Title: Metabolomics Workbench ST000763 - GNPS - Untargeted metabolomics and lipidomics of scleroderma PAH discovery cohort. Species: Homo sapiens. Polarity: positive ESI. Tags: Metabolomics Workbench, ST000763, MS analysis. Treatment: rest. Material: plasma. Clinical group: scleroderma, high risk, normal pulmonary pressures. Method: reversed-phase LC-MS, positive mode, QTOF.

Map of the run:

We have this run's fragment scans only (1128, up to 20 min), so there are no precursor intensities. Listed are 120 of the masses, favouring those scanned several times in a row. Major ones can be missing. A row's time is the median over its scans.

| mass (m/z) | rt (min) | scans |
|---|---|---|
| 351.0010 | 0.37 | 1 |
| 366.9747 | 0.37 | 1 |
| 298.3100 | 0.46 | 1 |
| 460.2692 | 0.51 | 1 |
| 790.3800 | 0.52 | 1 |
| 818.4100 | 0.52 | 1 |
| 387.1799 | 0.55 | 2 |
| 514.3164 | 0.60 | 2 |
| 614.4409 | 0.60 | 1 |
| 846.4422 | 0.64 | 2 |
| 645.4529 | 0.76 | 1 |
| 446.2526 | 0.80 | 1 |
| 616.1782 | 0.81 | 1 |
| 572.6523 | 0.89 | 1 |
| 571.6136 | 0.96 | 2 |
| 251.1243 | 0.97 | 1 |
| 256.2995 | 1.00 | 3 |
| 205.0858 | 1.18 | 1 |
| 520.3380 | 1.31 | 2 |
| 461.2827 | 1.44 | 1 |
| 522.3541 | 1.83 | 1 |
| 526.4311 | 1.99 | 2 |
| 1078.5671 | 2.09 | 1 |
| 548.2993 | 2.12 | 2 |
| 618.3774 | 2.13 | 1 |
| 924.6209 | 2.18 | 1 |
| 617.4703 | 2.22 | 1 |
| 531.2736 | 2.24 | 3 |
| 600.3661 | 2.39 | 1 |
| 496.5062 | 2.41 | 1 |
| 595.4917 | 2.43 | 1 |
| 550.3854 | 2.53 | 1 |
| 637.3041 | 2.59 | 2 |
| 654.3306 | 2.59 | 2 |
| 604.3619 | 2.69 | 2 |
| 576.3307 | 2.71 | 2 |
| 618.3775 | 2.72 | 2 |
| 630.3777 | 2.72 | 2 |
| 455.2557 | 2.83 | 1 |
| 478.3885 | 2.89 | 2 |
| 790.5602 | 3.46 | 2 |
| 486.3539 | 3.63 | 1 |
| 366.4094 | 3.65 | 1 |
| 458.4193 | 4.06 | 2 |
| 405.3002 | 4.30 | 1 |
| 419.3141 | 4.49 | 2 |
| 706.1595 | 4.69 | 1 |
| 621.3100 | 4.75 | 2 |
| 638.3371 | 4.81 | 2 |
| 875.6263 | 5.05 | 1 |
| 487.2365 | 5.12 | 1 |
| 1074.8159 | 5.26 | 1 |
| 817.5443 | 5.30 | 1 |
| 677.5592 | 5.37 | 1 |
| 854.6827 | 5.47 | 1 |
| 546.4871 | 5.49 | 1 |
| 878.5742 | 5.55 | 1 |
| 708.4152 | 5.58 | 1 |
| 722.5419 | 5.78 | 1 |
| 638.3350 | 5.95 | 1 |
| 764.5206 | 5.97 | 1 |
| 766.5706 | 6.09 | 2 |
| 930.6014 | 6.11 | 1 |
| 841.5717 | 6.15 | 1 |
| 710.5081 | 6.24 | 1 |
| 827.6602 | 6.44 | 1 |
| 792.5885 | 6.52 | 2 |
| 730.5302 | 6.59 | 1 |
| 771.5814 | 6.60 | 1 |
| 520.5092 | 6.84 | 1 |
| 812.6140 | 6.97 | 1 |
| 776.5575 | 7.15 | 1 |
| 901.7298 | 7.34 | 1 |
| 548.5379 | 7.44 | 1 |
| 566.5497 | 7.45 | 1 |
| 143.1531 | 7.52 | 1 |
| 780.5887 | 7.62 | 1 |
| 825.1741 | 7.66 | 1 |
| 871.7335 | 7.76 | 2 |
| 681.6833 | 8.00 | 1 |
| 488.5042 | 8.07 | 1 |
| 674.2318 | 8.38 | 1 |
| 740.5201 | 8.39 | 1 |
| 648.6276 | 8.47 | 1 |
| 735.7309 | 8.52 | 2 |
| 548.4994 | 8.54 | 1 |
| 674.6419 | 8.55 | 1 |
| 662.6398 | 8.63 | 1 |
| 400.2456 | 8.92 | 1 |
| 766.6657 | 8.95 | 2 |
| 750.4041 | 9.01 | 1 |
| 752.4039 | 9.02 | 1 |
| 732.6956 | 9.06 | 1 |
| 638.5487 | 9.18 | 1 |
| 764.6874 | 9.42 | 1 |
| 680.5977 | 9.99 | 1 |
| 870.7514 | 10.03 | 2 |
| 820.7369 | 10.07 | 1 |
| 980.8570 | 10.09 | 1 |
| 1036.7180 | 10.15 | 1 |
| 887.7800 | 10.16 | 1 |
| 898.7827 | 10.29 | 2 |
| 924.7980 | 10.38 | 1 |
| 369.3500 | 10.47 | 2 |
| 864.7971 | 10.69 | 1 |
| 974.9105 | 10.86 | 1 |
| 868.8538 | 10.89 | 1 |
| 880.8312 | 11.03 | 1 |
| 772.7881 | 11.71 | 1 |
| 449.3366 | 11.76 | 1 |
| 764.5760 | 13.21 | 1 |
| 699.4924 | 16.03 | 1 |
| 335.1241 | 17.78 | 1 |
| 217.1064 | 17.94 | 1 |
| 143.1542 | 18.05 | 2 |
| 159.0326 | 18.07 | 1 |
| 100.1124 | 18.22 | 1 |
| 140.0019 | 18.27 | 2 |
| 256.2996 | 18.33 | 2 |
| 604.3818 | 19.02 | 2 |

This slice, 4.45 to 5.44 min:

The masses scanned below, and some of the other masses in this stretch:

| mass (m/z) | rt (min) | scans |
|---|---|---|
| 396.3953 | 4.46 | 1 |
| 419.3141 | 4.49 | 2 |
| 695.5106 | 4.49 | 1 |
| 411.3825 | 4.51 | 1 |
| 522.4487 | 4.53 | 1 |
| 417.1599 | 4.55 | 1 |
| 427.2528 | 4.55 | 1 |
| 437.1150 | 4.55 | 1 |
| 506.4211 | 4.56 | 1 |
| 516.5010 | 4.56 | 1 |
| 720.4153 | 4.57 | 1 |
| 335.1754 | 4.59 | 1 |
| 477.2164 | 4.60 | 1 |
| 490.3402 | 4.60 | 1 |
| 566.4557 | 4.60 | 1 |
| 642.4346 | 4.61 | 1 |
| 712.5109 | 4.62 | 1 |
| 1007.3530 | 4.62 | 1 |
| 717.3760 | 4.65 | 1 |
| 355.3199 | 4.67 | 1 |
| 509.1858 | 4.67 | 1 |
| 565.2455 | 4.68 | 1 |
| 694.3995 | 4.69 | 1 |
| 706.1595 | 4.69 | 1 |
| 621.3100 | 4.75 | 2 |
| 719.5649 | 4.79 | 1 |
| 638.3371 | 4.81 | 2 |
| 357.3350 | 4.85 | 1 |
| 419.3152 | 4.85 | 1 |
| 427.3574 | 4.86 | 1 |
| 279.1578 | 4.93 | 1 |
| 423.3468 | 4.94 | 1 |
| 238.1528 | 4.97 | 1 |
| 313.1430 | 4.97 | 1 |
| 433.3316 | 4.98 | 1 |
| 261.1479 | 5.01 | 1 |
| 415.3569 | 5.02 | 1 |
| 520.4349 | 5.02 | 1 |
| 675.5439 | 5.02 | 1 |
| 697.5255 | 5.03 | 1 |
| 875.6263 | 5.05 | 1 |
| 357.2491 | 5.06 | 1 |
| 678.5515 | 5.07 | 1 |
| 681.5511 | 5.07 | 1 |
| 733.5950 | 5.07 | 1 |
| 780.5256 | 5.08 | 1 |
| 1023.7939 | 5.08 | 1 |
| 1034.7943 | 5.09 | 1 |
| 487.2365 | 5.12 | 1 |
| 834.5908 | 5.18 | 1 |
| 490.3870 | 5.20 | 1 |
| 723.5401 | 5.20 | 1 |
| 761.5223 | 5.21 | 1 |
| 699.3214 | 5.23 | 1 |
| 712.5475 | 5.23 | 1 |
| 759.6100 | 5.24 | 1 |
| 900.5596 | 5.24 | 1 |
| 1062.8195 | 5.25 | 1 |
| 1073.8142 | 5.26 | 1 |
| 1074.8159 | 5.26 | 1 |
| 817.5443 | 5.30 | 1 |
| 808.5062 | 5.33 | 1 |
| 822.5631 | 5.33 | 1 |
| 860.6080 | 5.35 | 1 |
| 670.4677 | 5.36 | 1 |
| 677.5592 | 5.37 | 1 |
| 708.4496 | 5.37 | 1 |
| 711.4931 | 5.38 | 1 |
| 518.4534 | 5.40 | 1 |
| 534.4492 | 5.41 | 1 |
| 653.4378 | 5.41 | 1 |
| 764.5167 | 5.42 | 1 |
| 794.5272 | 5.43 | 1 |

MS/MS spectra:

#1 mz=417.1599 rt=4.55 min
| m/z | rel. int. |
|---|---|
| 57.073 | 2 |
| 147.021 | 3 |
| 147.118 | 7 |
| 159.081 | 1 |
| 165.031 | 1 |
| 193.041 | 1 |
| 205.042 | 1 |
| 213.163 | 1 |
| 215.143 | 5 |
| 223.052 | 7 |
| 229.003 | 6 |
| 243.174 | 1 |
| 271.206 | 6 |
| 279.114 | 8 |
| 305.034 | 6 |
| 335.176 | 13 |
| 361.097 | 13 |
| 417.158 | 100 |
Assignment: Tentatively CC(C)(C)c1ccc(OP2OCC3(COP(O)OC3)CO2)c(C(C)(C)C)c1 (C19H30O6P2, [M+H]+).
Annotated peaks: 147.021 C5H8O3P+; 147.118 C11H15+; 159.081 C11H11O+; 213.163 C16H21+; 215.143 C15H19O+; 223.052 C11H12O3P+; 229.003 C5H11O6P2+; 243.174 C17H23O+; 305.034 C11H15O6P2+; 335.176 C19H28O3P+ (loss of H3O3P); 361.097 C15H23O6P2+ (loss of C4H8); 417.158 precursor
Possible structures for C19H30O6P2 [M+H]+ (probability): 0.60 CC(C)(C)c1ccc(OP2OCC3(COP(O)OC3)CO2)c(C(C)(C)C)c1; 0.40 something else

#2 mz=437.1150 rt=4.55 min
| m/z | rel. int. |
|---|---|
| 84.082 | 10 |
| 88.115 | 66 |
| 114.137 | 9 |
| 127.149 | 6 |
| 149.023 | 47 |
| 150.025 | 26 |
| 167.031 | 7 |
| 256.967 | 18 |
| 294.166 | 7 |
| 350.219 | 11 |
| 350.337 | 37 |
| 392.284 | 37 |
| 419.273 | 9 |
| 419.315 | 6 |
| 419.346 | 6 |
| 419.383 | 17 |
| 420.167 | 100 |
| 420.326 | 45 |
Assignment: By mass alone: 127.149 C9H19+, 84.082 C5H10N+.

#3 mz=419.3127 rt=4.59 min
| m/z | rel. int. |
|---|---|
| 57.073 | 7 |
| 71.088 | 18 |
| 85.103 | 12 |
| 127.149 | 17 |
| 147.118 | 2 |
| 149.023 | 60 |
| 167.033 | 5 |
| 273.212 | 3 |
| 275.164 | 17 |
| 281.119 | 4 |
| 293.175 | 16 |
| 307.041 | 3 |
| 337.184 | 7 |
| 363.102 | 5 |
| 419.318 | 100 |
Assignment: Likely formula C26H42O4 ([M+H]+, ion C26H43O4+). Class: Benzene and substituted derivatives. This scan alone may not settle the call.
Annotated peaks: 127.149 C9H19+; 147.118 C11H15+; 149.023 C8H5O3+; 167.033 C8H7O4+; 275.164 C17H23O3+; 293.175 C17H25O4+; 419.318 precursor
Possible structures for C26H42O4 [M+H]+ (probability): 0.09 Bis(3,5,5-trimethylhexyl) phthalate, CC(CCOC(=O)c1ccccc1C(=O)OCCC(C)CC(C)(C)C)CC(C)(C)C; 0.04 bis(4,5-dimethylheptyl) benzene-1,2-dicarboxylate, CCC(C)C(C)CCCOC(=O)c1ccccc1C(=O)OCCCC(C)C(C)CC; 0.03 bis(4,6-dimethylheptyl) benzene-1,2-dicarboxylate, CC(C)CC(C)CCCOC(=O)c1ccccc1C(=O)OCCCC(C)CC(C)C; 0.03 bis(4,5,5-trimethylhexyl) benzene-1,2-dicarboxylate, CC(CCCOC(=O)c1ccccc1C(=O)OCCCC(C)C(C)(C)C)C(C)(C)C; 0.81 something else

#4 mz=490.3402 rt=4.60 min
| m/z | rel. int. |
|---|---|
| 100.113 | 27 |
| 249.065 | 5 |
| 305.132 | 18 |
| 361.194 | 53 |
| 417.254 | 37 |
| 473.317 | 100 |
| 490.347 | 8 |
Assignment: Tentative composition C29H49NO3P+.
Annotated peaks: 305.132 C17H22O3P+; 361.194 C21H30O3P+; 417.254 C25H38O3P+ (loss of C4H11N); 473.317 C29H46O3P+ (loss of NH3); 490.347 precursor

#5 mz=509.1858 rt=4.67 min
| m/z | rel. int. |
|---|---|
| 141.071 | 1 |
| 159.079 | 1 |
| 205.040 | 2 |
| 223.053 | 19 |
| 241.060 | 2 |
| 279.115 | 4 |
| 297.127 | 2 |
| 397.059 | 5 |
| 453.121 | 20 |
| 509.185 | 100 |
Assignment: Reads as metal adduct ion.

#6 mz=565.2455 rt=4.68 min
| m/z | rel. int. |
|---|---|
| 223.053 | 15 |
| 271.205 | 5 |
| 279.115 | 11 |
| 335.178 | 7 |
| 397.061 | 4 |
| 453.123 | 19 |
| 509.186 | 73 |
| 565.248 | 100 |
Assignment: Tentative composition C29H43O7P2+.
Annotated peaks: 223.053 C11H12O3P+; 271.205 C19H27O+; 279.115 C15H20O3P+; 397.061 C17H19O7P2+; 453.123 C21H27O7P2+; 509.186 C25H35O7P2+ (loss of C4H8); 565.248 precursor

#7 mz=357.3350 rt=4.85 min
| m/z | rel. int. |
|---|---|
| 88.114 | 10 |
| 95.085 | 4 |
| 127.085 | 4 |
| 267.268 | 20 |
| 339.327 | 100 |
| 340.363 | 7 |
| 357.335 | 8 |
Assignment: Likely formula C22H44O3 ([M+H]+, ion C22H45O3+). Class: Fatty Acyls.
Annotated peaks: 95.085 C7H11+; 267.268 C18H35O+ (loss of C4H10O2); 339.327 C22H43O2+ (loss of H2O); 357.335 precursor
Possible structures for C22H44O3 [M+H]+ (probability): 0.18 3-hydroxybutyl octadecanoate, CCCCCCCCCCCCCCCCCC(=O)OCCC(C)O; 0.04 2-hydroxybutyl octadecanoate, CCCCCCCCCCCCCCCCCC(=O)OCC(O)CC; 0.78 something else

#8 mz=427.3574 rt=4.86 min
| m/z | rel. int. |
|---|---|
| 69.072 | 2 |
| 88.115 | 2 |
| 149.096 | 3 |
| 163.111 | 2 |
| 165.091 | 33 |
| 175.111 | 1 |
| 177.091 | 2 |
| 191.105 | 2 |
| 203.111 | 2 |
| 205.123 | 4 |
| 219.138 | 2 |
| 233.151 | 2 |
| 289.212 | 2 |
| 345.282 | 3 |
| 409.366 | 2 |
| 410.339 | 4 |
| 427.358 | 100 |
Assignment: Tentative composition C29H47O2+.
Annotated peaks: 149.096 C10H13O+; 163.111 C11H15O+; 165.091 C10H13O2+; 175.111 C12H15O+; 177.091 C11H13O2+; 205.123 C13H17O2+; 219.138 C14H19O2+; 427.358 precursor
Possible structures for C29H46O2 [M+H]+ (probability): 0.47 CC(C)=CCCC(C)=CCCC(C)CCCC1(C)CCc2c(C)c(O)c(C)c(C)c2O1; 0.04 C=CC(C(C)CCC=C(C)CCCC(C)C)C1(C)CCc2c(C)c(O)c(C)c(C)c2O1; 0.49 something else

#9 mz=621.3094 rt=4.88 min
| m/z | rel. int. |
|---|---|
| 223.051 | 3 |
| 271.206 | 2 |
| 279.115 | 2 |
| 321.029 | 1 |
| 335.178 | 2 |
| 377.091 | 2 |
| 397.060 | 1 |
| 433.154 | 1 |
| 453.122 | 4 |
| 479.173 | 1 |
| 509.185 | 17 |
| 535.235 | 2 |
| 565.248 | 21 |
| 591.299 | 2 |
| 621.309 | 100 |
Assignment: Likely formula C33H50O7P2 ([M+H]+, ion C33H51O7P2+).
Annotated peaks: 271.206 C19H27O+; 279.115 C15H20O3P+; 321.029 C11H15O7P2+; 377.091 C15H23O7P2+; 397.060 C17H19O7P2+; 433.154 C19H31O7P2+; 453.122 C21H27O7P2+; 479.173 C24H33O6P2+; 509.185 C25H35O7P2+; 535.235 C28H41O6P2+ (loss of C5H10O); 565.248 C29H43O7P2+ (loss of C4H8); 591.299 C32H49O6P2+ (loss of CH2O); 621.309 precursor

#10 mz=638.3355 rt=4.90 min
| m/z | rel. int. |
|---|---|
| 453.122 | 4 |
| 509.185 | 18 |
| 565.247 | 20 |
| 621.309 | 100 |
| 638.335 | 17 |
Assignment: Appears at about the same time as scan 9, and together they fit one molecule, C33H50O7P2, as [M+H]+ there and [M+NH4]+ here. That would make the ion C33H54NO7P2+.
Annotated peaks: 453.122 C21H27O7P2+; 509.185 C25H35O7P2+; 565.247 C29H43O7P2+ (loss of C4H11N); 621.309 C33H51O7P2+ (loss of NH3); 638.335 precursor
Possible structures for C33H50O7P2 [M+NH4]+ (probability): 0.39 CC(C)(C)c1ccc(OP2OCC3(CO2)COP(=O)(Oc2ccc(C(C)(C)C)cc2C(C)(C)C)OC3)c(C(C)(C)C)c1; 0.61 something else

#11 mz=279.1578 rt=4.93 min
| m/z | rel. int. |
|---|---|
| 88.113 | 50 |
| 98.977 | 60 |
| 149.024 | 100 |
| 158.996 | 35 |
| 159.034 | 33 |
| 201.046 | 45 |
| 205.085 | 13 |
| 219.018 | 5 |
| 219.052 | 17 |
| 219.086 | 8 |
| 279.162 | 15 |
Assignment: Tentative composition C16H23O4+. May be an in-source fragment. Some main peaks are unassigned, so the spectrum may be mixed.

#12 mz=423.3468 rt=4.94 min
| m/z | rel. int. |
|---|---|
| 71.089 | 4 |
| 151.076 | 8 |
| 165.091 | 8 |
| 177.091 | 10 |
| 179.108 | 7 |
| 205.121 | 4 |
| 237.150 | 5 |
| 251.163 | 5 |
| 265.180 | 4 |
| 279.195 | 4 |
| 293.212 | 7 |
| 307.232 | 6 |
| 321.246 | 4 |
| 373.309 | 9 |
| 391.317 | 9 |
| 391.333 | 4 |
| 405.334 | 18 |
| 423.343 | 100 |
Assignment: Unknown.

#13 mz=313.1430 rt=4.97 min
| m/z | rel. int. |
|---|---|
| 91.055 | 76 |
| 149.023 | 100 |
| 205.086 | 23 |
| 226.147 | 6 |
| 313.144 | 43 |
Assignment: Likely Benzyl butyl phthalate, CCCCOC(=O)c1ccccc1C(=O)OCc1ccccc1 or a close isomer (C19H20O4, [M+H]+). Class: Benzene and substituted derivatives.
Annotated peaks: 91.055 C7H7+; 149.023 C8H5O3+; 205.086 C12H13O3+; 313.144 precursor
Possible structures for C19H20O4 [M+H]+ (probability): 0.45 Benzyl butyl phthalate, CCCCOC(=O)c1ccccc1C(=O)OCc1ccccc1; 0.55 something else

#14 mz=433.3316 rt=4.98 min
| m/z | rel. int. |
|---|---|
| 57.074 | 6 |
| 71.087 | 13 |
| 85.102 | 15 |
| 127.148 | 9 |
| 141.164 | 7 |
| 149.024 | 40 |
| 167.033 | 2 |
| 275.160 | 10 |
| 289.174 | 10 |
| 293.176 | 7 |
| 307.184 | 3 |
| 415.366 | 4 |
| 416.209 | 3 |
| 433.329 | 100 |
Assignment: Likely formula C27H44O4 ([M+H]+, ion C27H45O4+). Class: Benzene and substituted derivatives. This scan alone may not settle the call.
Annotated peaks: 71.087 C5H11+; 127.148 C9H19+; 141.164 C10H21+; 149.024 C8H5O3+; 167.033 C8H7O4+; 293.176 C17H25O4+; 433.329 precursor

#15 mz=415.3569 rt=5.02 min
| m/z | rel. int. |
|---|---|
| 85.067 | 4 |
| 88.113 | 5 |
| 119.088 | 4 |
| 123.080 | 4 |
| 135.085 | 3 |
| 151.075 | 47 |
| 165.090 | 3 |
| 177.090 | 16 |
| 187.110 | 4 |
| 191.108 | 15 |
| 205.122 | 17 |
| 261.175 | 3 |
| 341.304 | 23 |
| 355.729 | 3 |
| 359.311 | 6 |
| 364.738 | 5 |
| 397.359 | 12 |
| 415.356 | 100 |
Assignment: Tentative composition C28H47O2+. This scan alone may not settle the call.
Annotated peaks: 123.080 C8H11O+; 151.075 C9H11O2+; 191.108 C12H15O2+; 205.122 C13H17O2+; 415.356 precursor
Possible structures for C28H46O2 [M+H]+ (probability): 0.12 CC(C)=CCCC(C)CCCC(C)CCCC1(C)CCc2cc(O)c(C)c(C)c2O1; 0.06 CC(C)=CCCC(C)CCCC(C)CCCC1(C)CCc2c(C)c(O)cc(C)c2O1; 0.82 something else

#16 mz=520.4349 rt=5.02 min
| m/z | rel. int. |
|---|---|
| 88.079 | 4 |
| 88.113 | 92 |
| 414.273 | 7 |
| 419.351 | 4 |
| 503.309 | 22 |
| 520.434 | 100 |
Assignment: Tentative formulas, best first: C32H58NO4+ 0.47. By mass alone: 88.113 C5H14N+.

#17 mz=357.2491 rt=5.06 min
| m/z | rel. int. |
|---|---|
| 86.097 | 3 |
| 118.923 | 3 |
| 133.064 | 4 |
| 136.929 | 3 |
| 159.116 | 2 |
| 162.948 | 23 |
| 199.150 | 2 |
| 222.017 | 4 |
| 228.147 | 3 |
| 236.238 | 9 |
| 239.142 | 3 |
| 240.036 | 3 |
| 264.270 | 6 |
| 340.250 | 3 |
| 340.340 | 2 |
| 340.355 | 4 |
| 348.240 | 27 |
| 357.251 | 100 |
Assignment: By mass alone: 86.097 C5H12N+.

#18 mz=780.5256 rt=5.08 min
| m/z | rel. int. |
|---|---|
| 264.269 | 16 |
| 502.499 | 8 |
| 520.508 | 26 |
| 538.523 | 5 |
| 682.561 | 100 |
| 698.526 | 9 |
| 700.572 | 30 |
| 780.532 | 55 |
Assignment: Likely formula C40H77NO11S ([M+H]+, ion C40H78NO11S+).
Annotated peaks: 264.269 C18H34N+; 502.499 C34H64NO+; 520.508 C34H66NO2+; 538.523 C34H68NO3+; 682.561 C40H76NO7+ (loss of H2O4S); 700.572 C40H78NO8+ (loss of SO3); 780.532 precursor

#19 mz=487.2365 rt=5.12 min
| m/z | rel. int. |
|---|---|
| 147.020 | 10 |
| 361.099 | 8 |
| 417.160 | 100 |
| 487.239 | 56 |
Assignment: Likely formula C24H40O6P2 ([M+H]+, ion C24H41O6P2+).
Annotated peaks: 147.020 C5H8O3P+; 361.099 C15H23O6P2+; 417.160 C19H31O6P2+ (loss of C5H10); 487.239 precursor
Possible structures for C24H40O6P2 [M+H]+ (probability): 0.20 CC(C)(C)COP1OCC2(CO1)COP(Oc1ccc(C(C)(C)C)cc1C(C)(C)C)OC2 (in silico); 0.80 something else

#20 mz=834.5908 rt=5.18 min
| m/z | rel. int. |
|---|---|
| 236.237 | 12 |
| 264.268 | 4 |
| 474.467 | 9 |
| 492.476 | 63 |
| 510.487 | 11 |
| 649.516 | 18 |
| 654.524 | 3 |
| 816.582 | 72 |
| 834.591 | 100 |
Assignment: Tentatively the lipid Hex2Cer 32:1;O2 (C44H83NO13, [M+H]+).
Annotated peaks: 236.237 C16H30N+; 264.268 C18H34N+; 474.467 C32H60NO+; 492.476 C32H62NO2+; 510.487 C32H64NO3+; 816.582 C44H82NO12+ (loss of H2O); 834.591 precursor

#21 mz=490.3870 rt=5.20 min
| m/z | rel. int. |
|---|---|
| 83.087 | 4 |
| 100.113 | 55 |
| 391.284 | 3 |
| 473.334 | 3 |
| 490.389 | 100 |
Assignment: Tentative composition C30H52NO4+. This scan alone may not settle the call.

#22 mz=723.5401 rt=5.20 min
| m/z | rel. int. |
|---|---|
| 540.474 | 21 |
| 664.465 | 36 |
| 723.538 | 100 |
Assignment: Tentatively the lipid SM 34:2;O2 (C39H77N2O6P, [M+Na]+).
Annotated peaks: 664.465 C36H68NNaO6P+ (loss of C3H9N); 723.538 precursor

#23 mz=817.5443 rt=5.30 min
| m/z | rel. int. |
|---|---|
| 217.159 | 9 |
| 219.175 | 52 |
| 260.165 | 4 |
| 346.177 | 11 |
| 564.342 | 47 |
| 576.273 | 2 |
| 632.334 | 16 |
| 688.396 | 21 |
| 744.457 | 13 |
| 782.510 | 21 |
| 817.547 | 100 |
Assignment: Likely formula C48H69N3O7 ([M+NH4]+, ion C48H73N4O7+).
Annotated peaks: 217.159 C15H21O+; 219.175 C15H23O+; 260.165 C16H22NO2+; 346.177 C18H24N3O4+; 564.342 C33H46N3O5+; 576.273 C32H38N3O7+; 632.334 C36H46N3O7+; 688.396 C40H54N3O7+; 744.457 C44H62N3O7+ (loss of C4H11N); 782.510 C48H68N3O6+ (loss of H2O + NH3); 817.547 precursor
Possible structures for C48H69N3O7 [M+NH4]+ (probability): 0.12 CC(C)(C)c1cc(Cn2c(=O)n(Cc3cc(C(C)(C)C)c(O)c(C(C)(C)C)c3)c(=O)n(C(O)c3cc(C(C)(C)C)c(O)c(C(C)(C)C)c3)c2=O)cc(C(C)(C)C)c1O (in silico); 0.04 CC(C)(C)c1cc(Cn2c(=O)n(Cc3cc(C(C)(C)C)c(O)c(C(C)(C)C)c3)c(=O)n(Cc3cc(C(C)(C)C)c(O)c(C(C)(C)CO)c3)c2=O)cc(C(C)(C)C)c1O (in silico); 0.84 something else

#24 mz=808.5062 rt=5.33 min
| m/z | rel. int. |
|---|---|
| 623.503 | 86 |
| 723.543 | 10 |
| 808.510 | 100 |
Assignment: PS 38:6, C44H74NO10P, [M+H]+; phosphatidylserine by its class-specific fragments.

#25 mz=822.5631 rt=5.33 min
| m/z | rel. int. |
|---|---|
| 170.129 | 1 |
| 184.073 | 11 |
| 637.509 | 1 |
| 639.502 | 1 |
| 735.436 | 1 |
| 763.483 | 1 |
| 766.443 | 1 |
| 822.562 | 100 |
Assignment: Tentatively the lipid PC 38:6;O (C46H80NO9P, [M+H]+).
Annotated peaks: 184.073 C5H15NO4P+; 639.502 C41H67O5+; 822.562 precursor

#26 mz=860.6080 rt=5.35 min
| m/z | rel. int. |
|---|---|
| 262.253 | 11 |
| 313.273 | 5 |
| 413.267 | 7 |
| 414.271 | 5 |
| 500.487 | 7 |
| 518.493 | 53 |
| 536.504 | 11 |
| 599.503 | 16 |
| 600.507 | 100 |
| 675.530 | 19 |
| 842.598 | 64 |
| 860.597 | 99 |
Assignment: Composition C46H86NO13+; not identified further.
Annotated peaks: 262.253 C18H32N+; 313.273 C19H37O3+; 414.271 C18H40NO9+; 500.487 C34H62NO+; 518.493 C34H64NO2+; 536.504 C34H66NO3+; 842.598 C46H84NO12+ (loss of H2O)

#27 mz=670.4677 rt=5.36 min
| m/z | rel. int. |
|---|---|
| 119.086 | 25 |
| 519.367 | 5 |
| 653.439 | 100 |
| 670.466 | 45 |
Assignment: Likely formula C40H60O7 ([M+NH4]+, ion C40H64NO7+). This scan alone may not settle the call.
Annotated peaks: 119.086 C9H11+; 519.367 C31H51O6+; 653.439 C40H61O7+ (loss of NH3); 670.466 precursor
Possible structures for C40H60O7 [M+NH4]+ (probability): 0.27 CCCCCCCCCCCCCCCCCC(=O)OCC(O)C1OC(c2ccc(C)cc2)OC2COC(c3ccc(C)cc3)OC21; 0.73 something else

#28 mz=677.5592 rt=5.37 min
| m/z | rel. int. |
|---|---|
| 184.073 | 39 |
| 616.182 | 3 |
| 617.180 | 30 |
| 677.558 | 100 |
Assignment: Probably SM 32:0;O2, C37H77N2O6P, as [M+H]+.
Annotated peaks: 184.073 C5H15NO4P+; 677.558 precursor

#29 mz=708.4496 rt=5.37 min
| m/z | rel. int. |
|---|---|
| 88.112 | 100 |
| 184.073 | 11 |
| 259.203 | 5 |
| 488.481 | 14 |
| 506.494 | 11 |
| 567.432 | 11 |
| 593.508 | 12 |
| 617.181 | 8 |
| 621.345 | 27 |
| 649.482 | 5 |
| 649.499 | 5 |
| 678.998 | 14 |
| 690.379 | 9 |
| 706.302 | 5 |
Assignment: Losses from the precursor: C2H8NO4P to 567.432. By mass alone: 88.112 C5H14N+.

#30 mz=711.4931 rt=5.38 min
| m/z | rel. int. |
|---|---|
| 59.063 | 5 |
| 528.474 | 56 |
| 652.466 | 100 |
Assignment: Tentative composition C42H67N2O7+. This ion alone may not settle the call.

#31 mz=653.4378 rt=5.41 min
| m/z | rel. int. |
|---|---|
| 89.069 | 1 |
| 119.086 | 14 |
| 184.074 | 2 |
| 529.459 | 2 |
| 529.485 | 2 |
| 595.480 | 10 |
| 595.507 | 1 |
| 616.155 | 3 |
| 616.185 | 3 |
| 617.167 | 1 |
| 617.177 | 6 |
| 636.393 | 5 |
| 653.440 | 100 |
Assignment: Elutes with scan 27, and the two masses fit one molecule, C40H60O7, as [M+NH4]+ there and [M+H]+ here. The ion is then C40H61O7+.

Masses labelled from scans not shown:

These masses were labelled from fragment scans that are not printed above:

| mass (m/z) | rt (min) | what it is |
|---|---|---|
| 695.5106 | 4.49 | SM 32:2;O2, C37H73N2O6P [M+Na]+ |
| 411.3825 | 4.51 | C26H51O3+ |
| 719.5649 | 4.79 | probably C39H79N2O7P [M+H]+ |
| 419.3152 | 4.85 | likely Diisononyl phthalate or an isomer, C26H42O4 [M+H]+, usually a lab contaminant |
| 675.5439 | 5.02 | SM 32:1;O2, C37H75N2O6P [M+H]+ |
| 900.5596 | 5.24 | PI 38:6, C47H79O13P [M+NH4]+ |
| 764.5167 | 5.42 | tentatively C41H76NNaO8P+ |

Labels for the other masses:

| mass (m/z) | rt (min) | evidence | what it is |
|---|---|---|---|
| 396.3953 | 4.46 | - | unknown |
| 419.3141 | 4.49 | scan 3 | probably C26H42O4 [M+H]+ |
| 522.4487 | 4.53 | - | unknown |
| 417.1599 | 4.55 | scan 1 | tentatively CC(C)(C)c1ccc(OP2OCC3(COP(O)OC3)CO2)c(C(C)(C)C)c1, C19H30O6P2 [M+H]+, usually a lab contaminant |
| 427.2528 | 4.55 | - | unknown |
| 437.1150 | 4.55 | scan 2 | unknown |
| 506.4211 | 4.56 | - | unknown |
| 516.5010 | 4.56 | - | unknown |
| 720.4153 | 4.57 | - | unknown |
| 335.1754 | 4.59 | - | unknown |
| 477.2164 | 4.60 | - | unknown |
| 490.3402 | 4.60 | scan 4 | tentatively C29H49NO3P+ |
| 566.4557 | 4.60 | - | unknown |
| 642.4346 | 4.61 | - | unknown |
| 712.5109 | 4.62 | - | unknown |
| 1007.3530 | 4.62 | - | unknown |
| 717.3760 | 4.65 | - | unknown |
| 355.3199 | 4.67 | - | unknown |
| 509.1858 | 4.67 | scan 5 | probably a metal adduct ion |
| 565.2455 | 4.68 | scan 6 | tentatively C29H43O7P2+ |
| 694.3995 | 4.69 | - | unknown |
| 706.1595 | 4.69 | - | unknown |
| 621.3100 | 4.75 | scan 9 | probably C33H50O7P2 [M+H]+ |
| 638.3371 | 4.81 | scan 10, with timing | probably [M+NH4]+ of the molecule that gives 621.3100 (C33H50O7P2) |
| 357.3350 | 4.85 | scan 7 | probably C22H44O3 [M+H]+ |
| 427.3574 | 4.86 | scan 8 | tentatively C29H47O2+ |
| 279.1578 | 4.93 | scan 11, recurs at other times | tentatively C16H23O4+ (the spectrum may be mixed) (perhaps background, or a peak's tail) |
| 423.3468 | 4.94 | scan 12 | unknown |
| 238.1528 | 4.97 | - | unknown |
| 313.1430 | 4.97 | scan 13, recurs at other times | likely Benzyl butyl phthalate or an isomer, C19H20O4 [M+H]+, usually a lab contaminant (perhaps background, or a peak's tail) |
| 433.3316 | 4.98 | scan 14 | probably C27H44O4 [M+H]+ |
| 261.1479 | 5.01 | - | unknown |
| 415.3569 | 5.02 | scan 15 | tentatively C28H47O2+ |
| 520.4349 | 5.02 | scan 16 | unknown |
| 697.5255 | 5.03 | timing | probably [M+Na]+ of the molecule that gives 675.5439 (SM 32:1;O2) |
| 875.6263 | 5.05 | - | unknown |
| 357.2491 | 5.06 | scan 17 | unknown |
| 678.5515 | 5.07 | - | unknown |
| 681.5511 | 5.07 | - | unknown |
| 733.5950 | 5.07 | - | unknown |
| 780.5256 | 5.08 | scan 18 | probably C40H77NO11S [M+H]+ |
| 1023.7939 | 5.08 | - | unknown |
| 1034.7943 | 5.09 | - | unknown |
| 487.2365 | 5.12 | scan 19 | probably C24H40O6P2 [M+H]+ |
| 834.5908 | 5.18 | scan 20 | tentatively Hex2Cer 32:1;O2, C44H83NO13 [M+H]+ |
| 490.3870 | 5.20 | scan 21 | tentatively C30H52NO4+ |
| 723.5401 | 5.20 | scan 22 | tentatively SM 34:2;O2, C39H77N2O6P [M+Na]+ |
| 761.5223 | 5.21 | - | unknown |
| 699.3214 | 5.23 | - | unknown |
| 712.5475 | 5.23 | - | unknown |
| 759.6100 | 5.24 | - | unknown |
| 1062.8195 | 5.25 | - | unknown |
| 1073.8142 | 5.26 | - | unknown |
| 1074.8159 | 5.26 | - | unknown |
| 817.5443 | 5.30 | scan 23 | probably C48H69N3O7 [M+NH4]+ |
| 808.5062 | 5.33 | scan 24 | PS 38:6, C44H74NO10P [M+H]+ |
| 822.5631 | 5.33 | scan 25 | tentatively PC 38:6;O, C46H80NO9P [M+H]+ |
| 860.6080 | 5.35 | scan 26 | C46H86NO13+ |
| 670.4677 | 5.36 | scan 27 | probably C40H60O7 [M+NH4]+ |
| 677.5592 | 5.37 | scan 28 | likely SM 32:0;O2, C37H77N2O6P [M+H]+ |
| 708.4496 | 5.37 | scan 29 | unknown |
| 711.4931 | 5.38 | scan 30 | tentatively C42H67N2O7+ |
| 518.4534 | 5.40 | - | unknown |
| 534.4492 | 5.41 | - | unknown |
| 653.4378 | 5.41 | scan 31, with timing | probably [M+H]+ of the molecule that gives 670.4677 (C40H60O7) |
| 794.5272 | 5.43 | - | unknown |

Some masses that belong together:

- At 4.75 min, 2 masses probably come from one molecule, C33H50O7P2: 621.3100 [M+H]+ and 638.3371 [M+NH4]+.
- At 5.02 min, 2 masses probably come from one molecule, SM 32:1;O2 (C37H75N2O6P): 675.5439 [M+H]+ and 697.5255 [M+Na]+.
- At 5.36 min, 2 masses probably come from one molecule, C40H60O7: 670.4677 [M+NH4]+ and 653.4378 [M+H]+.